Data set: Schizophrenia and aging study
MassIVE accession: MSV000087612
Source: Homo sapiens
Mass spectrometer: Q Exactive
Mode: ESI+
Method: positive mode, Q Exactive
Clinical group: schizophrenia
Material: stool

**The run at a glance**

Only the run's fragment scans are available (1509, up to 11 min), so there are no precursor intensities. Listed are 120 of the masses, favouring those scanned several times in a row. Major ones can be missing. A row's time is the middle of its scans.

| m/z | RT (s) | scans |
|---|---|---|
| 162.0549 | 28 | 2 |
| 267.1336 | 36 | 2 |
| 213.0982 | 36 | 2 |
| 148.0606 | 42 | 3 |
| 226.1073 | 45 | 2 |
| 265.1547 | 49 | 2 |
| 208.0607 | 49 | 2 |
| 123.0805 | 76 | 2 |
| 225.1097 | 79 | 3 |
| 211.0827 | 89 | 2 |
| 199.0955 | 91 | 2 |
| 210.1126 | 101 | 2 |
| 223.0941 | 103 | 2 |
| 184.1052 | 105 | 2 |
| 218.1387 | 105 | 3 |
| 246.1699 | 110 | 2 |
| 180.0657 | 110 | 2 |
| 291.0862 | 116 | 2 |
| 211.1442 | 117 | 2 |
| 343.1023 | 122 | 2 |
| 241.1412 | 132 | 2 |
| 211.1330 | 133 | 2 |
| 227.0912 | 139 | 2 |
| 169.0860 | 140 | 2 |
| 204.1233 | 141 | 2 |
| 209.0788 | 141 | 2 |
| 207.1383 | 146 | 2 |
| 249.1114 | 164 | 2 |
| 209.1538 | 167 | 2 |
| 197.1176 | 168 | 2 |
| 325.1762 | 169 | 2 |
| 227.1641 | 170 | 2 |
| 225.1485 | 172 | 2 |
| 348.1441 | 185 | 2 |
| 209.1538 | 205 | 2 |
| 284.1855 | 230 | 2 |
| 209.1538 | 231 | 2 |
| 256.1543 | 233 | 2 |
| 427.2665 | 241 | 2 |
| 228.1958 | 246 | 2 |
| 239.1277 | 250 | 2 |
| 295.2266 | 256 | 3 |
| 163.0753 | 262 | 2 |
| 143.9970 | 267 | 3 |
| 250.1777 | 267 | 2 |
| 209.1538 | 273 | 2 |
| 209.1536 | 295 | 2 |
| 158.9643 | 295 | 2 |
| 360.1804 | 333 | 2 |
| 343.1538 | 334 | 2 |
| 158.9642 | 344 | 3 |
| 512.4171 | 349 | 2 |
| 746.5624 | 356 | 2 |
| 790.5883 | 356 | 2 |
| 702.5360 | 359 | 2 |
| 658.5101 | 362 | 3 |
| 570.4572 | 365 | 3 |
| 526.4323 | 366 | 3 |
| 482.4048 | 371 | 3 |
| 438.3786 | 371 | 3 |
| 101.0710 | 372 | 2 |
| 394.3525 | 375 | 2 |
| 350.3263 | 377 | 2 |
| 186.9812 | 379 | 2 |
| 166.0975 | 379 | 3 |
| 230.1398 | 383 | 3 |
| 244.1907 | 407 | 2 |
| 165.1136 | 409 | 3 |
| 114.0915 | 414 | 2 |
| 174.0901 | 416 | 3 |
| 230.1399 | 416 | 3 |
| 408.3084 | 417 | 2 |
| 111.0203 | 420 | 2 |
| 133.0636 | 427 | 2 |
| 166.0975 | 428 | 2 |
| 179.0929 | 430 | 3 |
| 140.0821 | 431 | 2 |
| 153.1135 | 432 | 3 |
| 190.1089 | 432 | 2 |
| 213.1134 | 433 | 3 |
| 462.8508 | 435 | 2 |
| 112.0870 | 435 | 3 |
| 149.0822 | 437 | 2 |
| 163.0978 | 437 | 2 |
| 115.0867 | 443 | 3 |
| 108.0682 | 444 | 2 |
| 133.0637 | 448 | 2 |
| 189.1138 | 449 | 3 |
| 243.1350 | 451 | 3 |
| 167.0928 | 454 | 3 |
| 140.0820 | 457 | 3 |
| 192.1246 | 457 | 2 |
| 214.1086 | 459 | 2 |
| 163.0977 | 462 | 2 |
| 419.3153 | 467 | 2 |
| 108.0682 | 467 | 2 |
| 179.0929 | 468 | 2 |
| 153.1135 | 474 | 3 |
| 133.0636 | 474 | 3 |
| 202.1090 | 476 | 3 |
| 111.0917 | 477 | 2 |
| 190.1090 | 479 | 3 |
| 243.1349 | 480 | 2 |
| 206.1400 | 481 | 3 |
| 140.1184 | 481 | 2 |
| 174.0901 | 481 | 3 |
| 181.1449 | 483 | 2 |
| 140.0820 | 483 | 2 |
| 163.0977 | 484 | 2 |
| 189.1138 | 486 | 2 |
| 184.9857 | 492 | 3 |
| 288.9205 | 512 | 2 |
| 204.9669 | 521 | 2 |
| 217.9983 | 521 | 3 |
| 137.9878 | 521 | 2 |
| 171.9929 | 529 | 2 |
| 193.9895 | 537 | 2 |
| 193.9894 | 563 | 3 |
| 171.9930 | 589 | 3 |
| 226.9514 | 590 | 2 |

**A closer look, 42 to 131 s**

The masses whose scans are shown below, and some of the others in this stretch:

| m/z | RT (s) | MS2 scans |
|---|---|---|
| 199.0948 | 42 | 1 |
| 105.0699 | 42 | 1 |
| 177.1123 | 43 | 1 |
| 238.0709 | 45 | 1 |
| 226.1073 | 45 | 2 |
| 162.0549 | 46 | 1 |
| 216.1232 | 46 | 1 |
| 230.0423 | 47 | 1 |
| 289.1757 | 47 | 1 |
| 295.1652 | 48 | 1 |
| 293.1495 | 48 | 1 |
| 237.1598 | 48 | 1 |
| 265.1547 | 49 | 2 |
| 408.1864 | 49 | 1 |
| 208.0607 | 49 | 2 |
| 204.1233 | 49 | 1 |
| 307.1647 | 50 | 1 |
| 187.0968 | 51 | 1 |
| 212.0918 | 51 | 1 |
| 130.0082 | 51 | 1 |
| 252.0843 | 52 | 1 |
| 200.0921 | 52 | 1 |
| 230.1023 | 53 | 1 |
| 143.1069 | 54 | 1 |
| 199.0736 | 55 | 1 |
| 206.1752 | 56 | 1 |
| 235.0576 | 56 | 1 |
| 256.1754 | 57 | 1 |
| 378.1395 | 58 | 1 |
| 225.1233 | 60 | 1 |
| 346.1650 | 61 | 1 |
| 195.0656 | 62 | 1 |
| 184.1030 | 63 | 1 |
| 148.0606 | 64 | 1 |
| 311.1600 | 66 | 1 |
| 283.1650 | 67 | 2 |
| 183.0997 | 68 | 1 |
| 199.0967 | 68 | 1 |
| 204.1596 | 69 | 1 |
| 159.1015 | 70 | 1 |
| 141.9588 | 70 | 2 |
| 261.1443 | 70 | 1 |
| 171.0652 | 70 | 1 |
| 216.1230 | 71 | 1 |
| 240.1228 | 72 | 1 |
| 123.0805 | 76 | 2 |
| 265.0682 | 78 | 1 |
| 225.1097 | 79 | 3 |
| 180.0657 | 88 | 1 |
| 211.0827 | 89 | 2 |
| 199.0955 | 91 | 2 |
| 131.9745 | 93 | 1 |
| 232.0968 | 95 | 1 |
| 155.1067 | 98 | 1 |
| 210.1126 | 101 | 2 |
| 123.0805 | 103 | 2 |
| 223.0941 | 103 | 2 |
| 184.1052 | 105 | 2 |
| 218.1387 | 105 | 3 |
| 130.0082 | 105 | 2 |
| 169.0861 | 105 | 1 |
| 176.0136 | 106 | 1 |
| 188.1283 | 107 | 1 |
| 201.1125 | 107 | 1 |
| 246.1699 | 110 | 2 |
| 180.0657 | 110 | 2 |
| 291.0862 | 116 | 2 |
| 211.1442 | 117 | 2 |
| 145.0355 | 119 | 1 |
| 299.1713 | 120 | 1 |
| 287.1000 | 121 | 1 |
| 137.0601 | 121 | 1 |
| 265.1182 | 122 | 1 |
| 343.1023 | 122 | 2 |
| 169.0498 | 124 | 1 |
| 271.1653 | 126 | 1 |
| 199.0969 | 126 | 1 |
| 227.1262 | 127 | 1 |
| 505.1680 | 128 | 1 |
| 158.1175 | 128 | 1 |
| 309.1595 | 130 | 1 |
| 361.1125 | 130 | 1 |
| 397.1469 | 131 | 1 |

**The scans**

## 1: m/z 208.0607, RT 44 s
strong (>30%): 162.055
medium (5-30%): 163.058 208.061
Ion C10H10NO4+, likely [M+H]+ of C10H9NO4; structure open. Confidence 0.92.
Peak formulas, by exact mass: m/z 162.055 C9H8NO2+; m/z 208.061 C10H10NO4+ precursor

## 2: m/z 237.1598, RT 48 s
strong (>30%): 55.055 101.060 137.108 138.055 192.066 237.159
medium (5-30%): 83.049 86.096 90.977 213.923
The ion is C13H21N2O2+. Confidence 0.99.
Peak formulas, by exact mass: m/z 55.055 C4H7+; m/z 83.049 C5H7O+; m/z 86.096 C5H12N+; m/z 101.060 C5H9O2+; m/z 137.108 C8H13N2+; m/z 138.055 C7H8NO2+; m/z 237.159 C13H21N2O2+ precursor

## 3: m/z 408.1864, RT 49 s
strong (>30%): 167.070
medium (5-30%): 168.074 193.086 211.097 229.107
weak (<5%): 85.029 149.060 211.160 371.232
Tentatively COc1cc(CC(O)CO)cc(OC)c1OC1OC(CO)C(O)C(O)C1O or a related isomer (C17H26O10, [M+NH4]+). Confidence 0.52.
Peak formulas, by exact mass: m/z 167.070 C9H11O3+; m/z 193.086 C11H13O3+; m/z 211.097 C11H15O4+; m/z 229.107 C11H17O5+

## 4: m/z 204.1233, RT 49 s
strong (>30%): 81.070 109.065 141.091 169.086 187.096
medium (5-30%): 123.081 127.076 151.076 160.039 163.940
The ion is C9H18NO4+. Confidence 1.00.
Peak formulas, by exact mass: m/z 81.070 C6H9+; m/z 109.065 C7H9O+; m/z 123.081 C8H11O+; m/z 127.076 C7H11O2+; m/z 141.091 C8H13O2+; m/z 151.076 C9H11O2+; m/z 169.086 C9H13O3+; m/z 187.096 C9H15O4+

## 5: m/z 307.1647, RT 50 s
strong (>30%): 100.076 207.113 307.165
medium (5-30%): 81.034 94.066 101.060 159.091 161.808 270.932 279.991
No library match. Candidate ion formulas, none certain: C16H23N2O4+, score 0.57. If right, neutral C16H22N2O4, [M+H]+. Under C16H23N2O4+: peaks explained: 207.113 C11H15N2O2+, 159.091 C10H11N2+, 101.060 C5H9O2+, 100.076 C5H10NO+, 94.066 C6H8N+, 81.034 C5H5O+.

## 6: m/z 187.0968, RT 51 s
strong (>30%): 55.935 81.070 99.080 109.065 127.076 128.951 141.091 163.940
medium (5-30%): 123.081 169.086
Ion C9H15O4+, likely [M+H]+ of C9H14O4; structure open. Confidence 0.97.
Peak formulas, by exact mass: m/z 81.070 C6H9+; m/z 99.080 C6H11O+; m/z 109.065 C7H9O+; m/z 123.081 C8H11O+; m/z 127.076 C7H11O2+; m/z 141.091 C8H13O2+; m/z 169.086 C9H13O3+

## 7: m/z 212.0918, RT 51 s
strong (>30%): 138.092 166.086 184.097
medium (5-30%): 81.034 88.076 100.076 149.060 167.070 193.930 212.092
The ion is C10H14NO4+. Confidence 1.00.
Peak formulas, by exact mass: m/z 81.034 C5H5O+; m/z 88.076 C4H10NO+; m/z 100.076 C5H10NO+; m/z 138.092 C8H12NO+; m/z 149.060 C9H9O2+; m/z 166.086 C9H12NO2+; m/z 167.070 C9H11O3+; m/z 184.097 C9H14NO3+; m/z 212.092 C10H14NO4+ precursor

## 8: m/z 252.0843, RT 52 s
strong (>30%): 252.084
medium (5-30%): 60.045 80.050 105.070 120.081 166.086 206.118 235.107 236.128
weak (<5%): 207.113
The ion is C10H15NNaO5+. Another ion of the same compound would help confirm this. Confidence 0.98.
Peak formulas, by exact mass: m/z 60.045 C2H6NO+; m/z 80.050 C5H6N+; m/z 105.070 C8H9+; m/z 120.081 C8H10N+; m/z 166.086 C9H12NO2+; m/z 252.084 C10H15NNaO5+ precursor

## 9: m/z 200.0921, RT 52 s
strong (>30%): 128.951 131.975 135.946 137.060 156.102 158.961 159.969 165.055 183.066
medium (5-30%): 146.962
Best ion formula, uncertain: C9H14NO4+. Some main peaks are unassigned, so the spectrum may be mixed.

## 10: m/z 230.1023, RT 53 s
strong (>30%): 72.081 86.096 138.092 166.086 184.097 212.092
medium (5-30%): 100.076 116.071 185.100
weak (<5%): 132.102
The ion is C10H16NO5+. Confidence 1.00. Class: Carboxylic acids and derivatives.
Peak formulas, by exact mass: m/z 72.081 C4H10N+; m/z 86.096 C5H12N+; m/z 100.076 C5H10NO+; m/z 116.071 C5H10NO2+; m/z 132.102 C6H14NO2+; m/z 138.092 C8H12NO+; m/z 166.086 C9H12NO2+; m/z 184.097 C9H14NO3+; m/z 212.092 C10H14NO4+

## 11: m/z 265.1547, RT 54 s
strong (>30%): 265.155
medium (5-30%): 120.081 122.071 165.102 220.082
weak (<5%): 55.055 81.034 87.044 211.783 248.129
Ion C14H21N2O3+, likely [M+H]+ of C14H20N2O3; structure open. Confidence 0.75.
Candidates for C14H20N2O3 [M+H]+, with the chance of each: 30% CC(C)(C)OC(=O)NC(Cc1ccccc1)C(N)=O; 70% none of these
Peak formulas, by exact mass: m/z 55.055 C4H7+; m/z 81.034 C5H5O+; m/z 87.044 C4H7O2+; m/z 120.081 C8H10N+; m/z 165.102 C9H13N2O+; m/z 248.129 C14H18NO3+; m/z 265.155 C14H21N2O3+ precursor

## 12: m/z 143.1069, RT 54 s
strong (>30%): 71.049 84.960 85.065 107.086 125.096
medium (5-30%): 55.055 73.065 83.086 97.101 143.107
The ion is C8H15O2+. Confidence 1.00.
Peak formulas, by exact mass: m/z 55.055 C4H7+; m/z 71.049 C4H7O+; m/z 73.065 C4H9O+; m/z 83.086 C6H11+; m/z 85.065 C5H9O+; m/z 97.101 C7H13+; m/z 107.086 C8H11+; m/z 125.096 C8H13O+; m/z 143.107 C8H15O2+ precursor

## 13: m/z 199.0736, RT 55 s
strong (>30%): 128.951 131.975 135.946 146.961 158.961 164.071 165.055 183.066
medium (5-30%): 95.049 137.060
Likely calcium adduct ion: CaC5H16N2O2Na+. Confidence 0.73.

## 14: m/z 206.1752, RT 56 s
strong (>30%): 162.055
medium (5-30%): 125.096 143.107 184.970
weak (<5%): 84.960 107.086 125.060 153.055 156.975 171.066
Ion C10H24NO3+, likely [M+NH4]+ of C10H20O3; structure open. Some main peaks are unassigned, so the spectrum may be mixed.

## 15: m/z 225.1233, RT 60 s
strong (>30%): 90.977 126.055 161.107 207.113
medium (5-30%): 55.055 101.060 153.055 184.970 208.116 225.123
Ion C11H17N2O3+, likely [M+H]+ of C11H16N2O3; structure open. Confidence 0.90.
Peak formulas, by exact mass: m/z 55.055 C4H7+; m/z 101.060 C5H9O2+; m/z 126.055 C6H8NO2+; m/z 153.055 C8H9O3+; m/z 161.107 C10H13N2+; m/z 207.113 C11H15N2O2+; m/z 225.123 C11H17N2O3+ precursor

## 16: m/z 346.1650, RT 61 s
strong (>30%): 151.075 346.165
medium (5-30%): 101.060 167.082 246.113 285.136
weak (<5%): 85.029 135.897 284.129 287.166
Best ion formula, uncertain: C19H24NO5+. Confidence 0.61.
Peak formulas, by exact mass: m/z 85.029 C4H5O2+; m/z 101.060 C5H9O2+; m/z 151.075 C9H11O2+; m/z 246.113 C14H16NO3+; m/z 285.136 C17H19NO3+•; m/z 346.165 C19H24NO5+ precursor

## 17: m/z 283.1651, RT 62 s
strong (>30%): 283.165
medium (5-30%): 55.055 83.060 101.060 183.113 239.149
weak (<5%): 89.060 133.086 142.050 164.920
Best ion formula, uncertain: C14H23N2O4+. Another ion of the same compound would help confirm this. Confidence 0.84.
Peak formulas, by exact mass: m/z 55.055 C4H7+; m/z 83.060 C4H7N2+; m/z 101.060 C5H9O2+; m/z 142.050 C6H8NO3+; m/z 183.113 C9H15N2O2+; m/z 283.165 C14H23N2O4+ precursor

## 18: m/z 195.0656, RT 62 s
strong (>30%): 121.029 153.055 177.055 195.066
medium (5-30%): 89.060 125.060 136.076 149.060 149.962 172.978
Ion C10H11O4+, likely [M+H]+ of C10H10O4; structure open.

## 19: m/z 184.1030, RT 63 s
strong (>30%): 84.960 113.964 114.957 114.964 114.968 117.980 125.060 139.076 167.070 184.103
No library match. No confident formula.

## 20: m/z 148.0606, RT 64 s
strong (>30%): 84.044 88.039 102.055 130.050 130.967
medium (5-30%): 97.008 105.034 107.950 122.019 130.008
[M+H]+ of C5H9NO4: glutamic acid, NC(CCC(=O)O)C(=O)O.

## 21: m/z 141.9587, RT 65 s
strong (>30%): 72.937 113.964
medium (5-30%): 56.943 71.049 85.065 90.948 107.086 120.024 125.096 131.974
Likely inorganic or metal-containing ion. Confidence 0.80.

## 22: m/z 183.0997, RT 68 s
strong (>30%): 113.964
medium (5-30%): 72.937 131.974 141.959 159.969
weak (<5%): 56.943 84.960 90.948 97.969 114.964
Likely inorganic or metal-containing ion. Confidence 0.80.

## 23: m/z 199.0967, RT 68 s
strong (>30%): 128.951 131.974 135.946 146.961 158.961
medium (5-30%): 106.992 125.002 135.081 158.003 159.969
The ion is C10H15O4+. This scan alone may not settle the call. Some main peaks are unassigned, so the spectrum may be mixed.

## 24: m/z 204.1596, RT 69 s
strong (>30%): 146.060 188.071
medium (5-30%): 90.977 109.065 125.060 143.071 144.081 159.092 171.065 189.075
The ion is C10H22NO3+. This scan alone may not settle the call. Some main peaks are unassigned, so the spectrum may be mixed.

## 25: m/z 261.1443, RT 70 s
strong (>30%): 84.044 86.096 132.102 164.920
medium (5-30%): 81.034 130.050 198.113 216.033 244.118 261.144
Tentatively gamma-Glutamylleucine, CC(C)CC(NC(=O)CCC(N)C(=O)O)C(=O)O or a related isomer (C11H20N2O5, [M+H]+). Confidence 0.58.
Peak formulas, by exact mass: m/z 81.034 C5H5O+; m/z 84.044 C4H6NO+; m/z 86.096 C5H12N+; m/z 130.050 C5H8NO3+; m/z 132.102 C6H14NO2+; m/z 198.113 C10H16NO3+; m/z 244.118 C11H18NO5+; m/z 261.144 C11H21N2O5+ precursor

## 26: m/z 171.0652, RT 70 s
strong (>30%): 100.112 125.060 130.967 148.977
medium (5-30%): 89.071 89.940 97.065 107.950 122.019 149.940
Ion C8H11O4+, likely [M+H]+ of C8H10O4; structure open. Some main peaks are unassigned, so the spectrum may be mixed.

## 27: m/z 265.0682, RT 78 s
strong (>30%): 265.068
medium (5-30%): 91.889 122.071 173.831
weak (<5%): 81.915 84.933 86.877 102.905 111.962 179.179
The ion is C11H14NaO6+. Another ion of the same compound would help confirm this.

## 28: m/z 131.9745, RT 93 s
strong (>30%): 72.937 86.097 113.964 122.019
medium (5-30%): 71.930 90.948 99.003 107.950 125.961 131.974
Likely iron adduct ion: FeC2H6NO2+. Confidence 0.97.

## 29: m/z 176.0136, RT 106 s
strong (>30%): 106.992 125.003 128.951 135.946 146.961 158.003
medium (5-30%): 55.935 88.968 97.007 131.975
Likely inorganic or metal-containing ion. This scan alone may not settle the call. Confidence 0.78.

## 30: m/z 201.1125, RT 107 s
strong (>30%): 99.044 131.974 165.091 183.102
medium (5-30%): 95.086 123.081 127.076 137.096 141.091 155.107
Ion C10H17O4+, likely [M+H]+ of C10H16O4; structure open. Confidence 0.88.
Candidates for C10H16O4 [M+H]+, with the chance of each: 31% 6,9-dioxo-decanoic acid, CC(=O)CCC(=O)CCCCC(=O)O; 69% none of these
Peak formulas, by exact mass: m/z 95.086 C7H11+; m/z 99.044 C5H7O2+; m/z 123.081 C8H11O+; m/z 127.076 C7H11O2+; m/z 137.096 C9H13O+; m/z 141.091 C8H13O2+; m/z 155.107 C9H15O2+; m/z 165.091 C10H13O2+; m/z 183.102 C10H15O3+

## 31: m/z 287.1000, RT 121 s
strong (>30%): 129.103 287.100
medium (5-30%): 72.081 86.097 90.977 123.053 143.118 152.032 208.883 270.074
Likely Phenylacetylglutamine, NC(=O)CCC(NC(=O)Cc1ccccc1)C(=O)O (C13H16N2O4, [M+Na]+). This scan alone may not settle the call. Confidence 0.79.
Candidates for C13H16N2O4 [M+Na]+, with the chance of each: 79% Phenylacetylglutamine, NC(=O)CCC(NC(=O)Cc1ccccc1)C(=O)O; 21% none of these
Peak formulas, by exact mass: m/z 72.081 C4H10N+; m/z 86.097 C5H12N+; m/z 123.053 C4H8N2NaO+; m/z 129.103 C6H13N2O+; m/z 152.032 C5H7NNaO3+; m/z 270.074 C13H13NNaO4+; m/z 287.100 C13H16N2NaO4+ precursor

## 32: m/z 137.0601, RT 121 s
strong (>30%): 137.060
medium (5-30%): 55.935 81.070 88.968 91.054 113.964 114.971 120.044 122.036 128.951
Ion C8H9O2+, likely [M+H]+ of C8H8O2; structure open.

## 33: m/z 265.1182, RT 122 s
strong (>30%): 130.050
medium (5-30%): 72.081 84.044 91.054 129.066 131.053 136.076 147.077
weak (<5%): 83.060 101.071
Comes out with scan 31, and together they fit one molecule, C13H16N2O4, as [M+Na]+ there and [M+H]+ here. [M+H]+ of Phenylacetylglutamine (C13H16N2O4); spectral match. O=C(N)CCC(NC(=O)Cc1ccccc1)C(=O)O.
Peak formulas, by exact mass: m/z 83.060 C4H7N2+; m/z 84.044 C4H6NO+; m/z 91.054 C7H7+ benzyl/tropylium; m/z 101.071 C4H9N2O+; m/z 129.066 C5H9N2O2+; m/z 130.050 C5H8NO3+; m/z 136.076 C8H10NO+; m/z 147.077 C5H11N2O3+

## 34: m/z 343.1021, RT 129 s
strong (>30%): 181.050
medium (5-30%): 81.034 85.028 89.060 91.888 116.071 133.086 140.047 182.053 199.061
Tentatively COc1cc(C(=O)OCC2OC(O)C(O)C(O)C2O)cc(OC)c1O or a related isomer (C15H20O10, [M+H-H2O]+). Confidence 0.50.
Candidates for C15H20O10 [M+H-H2O]+, with the chance of each: 38% COc1cc(C(=O)OCC2OC(O)C(O)C(O)C2O)cc(OC)c1O; 9% Benzoic acid + 1O, 2MeO, O-Hex, COc1cc(C(=O)OC2OC(CO)C(O)C(O)C2O)cc(OC)c1O; 53% none of these
Peak formulas, by exact mass: m/z 81.034 C5H5O+; m/z 85.028 C4H5O2+; m/z 89.060 C4H9O2+; m/z 133.086 C6H13O3+; m/z 181.050 C9H9O4+; m/z 199.061 C9H11O5+

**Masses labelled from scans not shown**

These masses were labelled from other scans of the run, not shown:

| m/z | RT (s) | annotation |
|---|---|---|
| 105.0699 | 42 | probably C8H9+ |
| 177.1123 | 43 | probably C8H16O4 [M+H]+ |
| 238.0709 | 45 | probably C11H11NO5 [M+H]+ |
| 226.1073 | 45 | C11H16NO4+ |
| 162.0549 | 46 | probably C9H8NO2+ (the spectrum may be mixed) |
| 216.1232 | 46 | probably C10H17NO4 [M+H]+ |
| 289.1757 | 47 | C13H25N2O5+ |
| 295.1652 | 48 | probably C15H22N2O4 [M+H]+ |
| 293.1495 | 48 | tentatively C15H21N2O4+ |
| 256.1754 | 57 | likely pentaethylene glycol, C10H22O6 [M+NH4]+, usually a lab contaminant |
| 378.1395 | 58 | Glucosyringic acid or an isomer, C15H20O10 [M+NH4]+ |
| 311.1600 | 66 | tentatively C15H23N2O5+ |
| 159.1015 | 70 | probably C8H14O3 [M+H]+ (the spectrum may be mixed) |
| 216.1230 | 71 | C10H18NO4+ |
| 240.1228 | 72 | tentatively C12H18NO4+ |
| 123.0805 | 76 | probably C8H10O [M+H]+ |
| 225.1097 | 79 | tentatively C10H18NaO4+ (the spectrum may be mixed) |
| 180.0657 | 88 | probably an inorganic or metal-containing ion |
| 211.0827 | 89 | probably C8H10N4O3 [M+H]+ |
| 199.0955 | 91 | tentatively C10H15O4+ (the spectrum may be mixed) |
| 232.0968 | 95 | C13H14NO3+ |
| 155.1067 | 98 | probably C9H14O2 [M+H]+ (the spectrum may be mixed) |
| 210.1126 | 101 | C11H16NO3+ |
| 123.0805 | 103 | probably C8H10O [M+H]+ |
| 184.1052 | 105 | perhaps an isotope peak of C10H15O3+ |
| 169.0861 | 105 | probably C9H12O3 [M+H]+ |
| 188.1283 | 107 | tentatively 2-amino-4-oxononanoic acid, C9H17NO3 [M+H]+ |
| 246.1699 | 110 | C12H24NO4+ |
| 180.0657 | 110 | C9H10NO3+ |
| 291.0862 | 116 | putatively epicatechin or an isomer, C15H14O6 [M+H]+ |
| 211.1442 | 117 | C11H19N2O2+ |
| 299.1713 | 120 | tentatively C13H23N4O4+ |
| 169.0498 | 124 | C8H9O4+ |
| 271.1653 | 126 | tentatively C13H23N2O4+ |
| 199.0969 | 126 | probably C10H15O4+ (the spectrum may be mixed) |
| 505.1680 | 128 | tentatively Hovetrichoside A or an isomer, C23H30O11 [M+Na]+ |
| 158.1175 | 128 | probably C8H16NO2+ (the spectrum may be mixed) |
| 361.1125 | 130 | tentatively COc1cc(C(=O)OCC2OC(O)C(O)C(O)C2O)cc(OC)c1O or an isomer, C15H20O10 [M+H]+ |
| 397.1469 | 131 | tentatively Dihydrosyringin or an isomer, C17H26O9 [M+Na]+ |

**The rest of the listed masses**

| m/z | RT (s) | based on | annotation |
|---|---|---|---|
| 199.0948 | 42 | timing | probably [M+Na]+ of the molecule that gives 177.1123 (C8H16O4) |
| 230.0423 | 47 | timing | probably [M+Na]+ of the molecule that gives 208.0607 (C10H9NO4) |
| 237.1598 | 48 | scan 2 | C13H21N2O2+ |
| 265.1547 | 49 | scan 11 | probably C14H20N2O3 [M+H]+ |
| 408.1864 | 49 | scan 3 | tentatively COc1cc(CC(O)CO)cc(OC)c1OC1OC(CO)C(O)C(O)C1O or an isomer, C17H26O10 [M+NH4]+ |
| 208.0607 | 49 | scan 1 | probably C10H9NO4 [M+H]+ |
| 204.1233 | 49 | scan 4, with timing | probably [M+NH4]+ of the molecule that gives 187.0968 (C9H14O4) |
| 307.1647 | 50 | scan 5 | not assigned |
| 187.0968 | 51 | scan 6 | probably C9H14O4 [M+H]+ |
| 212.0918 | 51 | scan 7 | C10H14NO4+ |
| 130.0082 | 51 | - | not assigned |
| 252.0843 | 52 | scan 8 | probably C10H15NNaO5+ |
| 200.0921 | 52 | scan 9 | tentatively C9H14NO4+ (the spectrum may be mixed) |
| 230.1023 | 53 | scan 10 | C10H16NO5+ |
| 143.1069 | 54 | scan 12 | C8H15O2+ |
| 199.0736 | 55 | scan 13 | probably a calcium adduct ion |
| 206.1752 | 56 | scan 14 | probably C10H20O3 [M+NH4]+ (the spectrum may be mixed) |
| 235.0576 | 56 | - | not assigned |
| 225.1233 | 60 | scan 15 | probably C11H16N2O3 [M+H]+ |
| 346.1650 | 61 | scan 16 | tentatively C19H24NO5+ |
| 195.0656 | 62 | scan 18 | probably C10H10O4 [M+H]+ |
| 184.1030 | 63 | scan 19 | not assigned |
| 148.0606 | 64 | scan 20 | likely glutamic acid, C5H9NO4 [M+H]+ |
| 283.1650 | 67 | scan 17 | tentatively C14H23N2O4+ |
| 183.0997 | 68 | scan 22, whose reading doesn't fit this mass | not assigned |
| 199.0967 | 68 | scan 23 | probably C10H15O4+ (the spectrum may be mixed) |
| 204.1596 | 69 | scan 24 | probably C10H22NO3+ (the spectrum may be mixed) |
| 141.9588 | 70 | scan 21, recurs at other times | probably an inorganic or metal-containing ion (perhaps background, or a peak's tail) |
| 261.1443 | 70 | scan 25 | tentatively gamma-Glutamylleucine or an isomer, C11H20N2O5 [M+H]+ |
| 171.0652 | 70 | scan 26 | probably C8H10O4 [M+H]+ (the spectrum may be mixed) |
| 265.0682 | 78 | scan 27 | probably C11H14NaO6+ |
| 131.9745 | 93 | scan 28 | probably an iron adduct ion |
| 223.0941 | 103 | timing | probably [M+Na]+ of the molecule that gives 201.1125 (C10H16O4) |
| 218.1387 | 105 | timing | probably [M+NH4]+ of the molecule that gives 201.1125 (C10H16O4) |
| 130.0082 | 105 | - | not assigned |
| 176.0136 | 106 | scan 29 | probably an inorganic or metal-containing ion |
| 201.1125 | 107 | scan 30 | probably C10H16O4 [M+H]+ |
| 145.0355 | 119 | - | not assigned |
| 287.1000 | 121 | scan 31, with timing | probably [M+Na]+ of the molecule that gives 265.1182 (putatively Phenylacetylglutamine) |
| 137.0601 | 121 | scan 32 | probably C8H8O2 [M+H]+ |
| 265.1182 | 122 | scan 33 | putatively Phenylacetylglutamine, C13H16N2O4 [M+H]+ |
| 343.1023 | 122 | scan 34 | tentatively COc1cc(C(=O)OCC2OC(O)C(O)C(O)C2O)cc(OC)c1O or an isomer, C15H20O10 [M+H-H2O]+ |
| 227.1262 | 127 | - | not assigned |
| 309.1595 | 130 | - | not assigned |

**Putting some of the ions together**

- At 43 s, 2 masses probably come from one molecule, C8H16O4: 177.1123 [M+H]+ and 199.0948 [M+Na]+.
- At 49 s, 2 masses probably come from one molecule, C10H9NO4: 208.0607 [M+H]+ and 230.0423 [M+Na]+.
- At 51 s, 2 masses probably come from one molecule, C9H14O4: 187.0968 [M+H]+ and 204.1233 [M+NH4]+.
- At 107 s, 3 masses probably come from one molecule, C10H16O4: 201.1125 [M+H]+, 223.0941 [M+Na]+ and 218.1387 [M+NH4]+.
- At 122 s, 2 masses probably come from one molecule, putatively Phenylacetylglutamine (C13H16N2O4): 265.1182 [M+H]+ and 287.1000 [M+Na]+.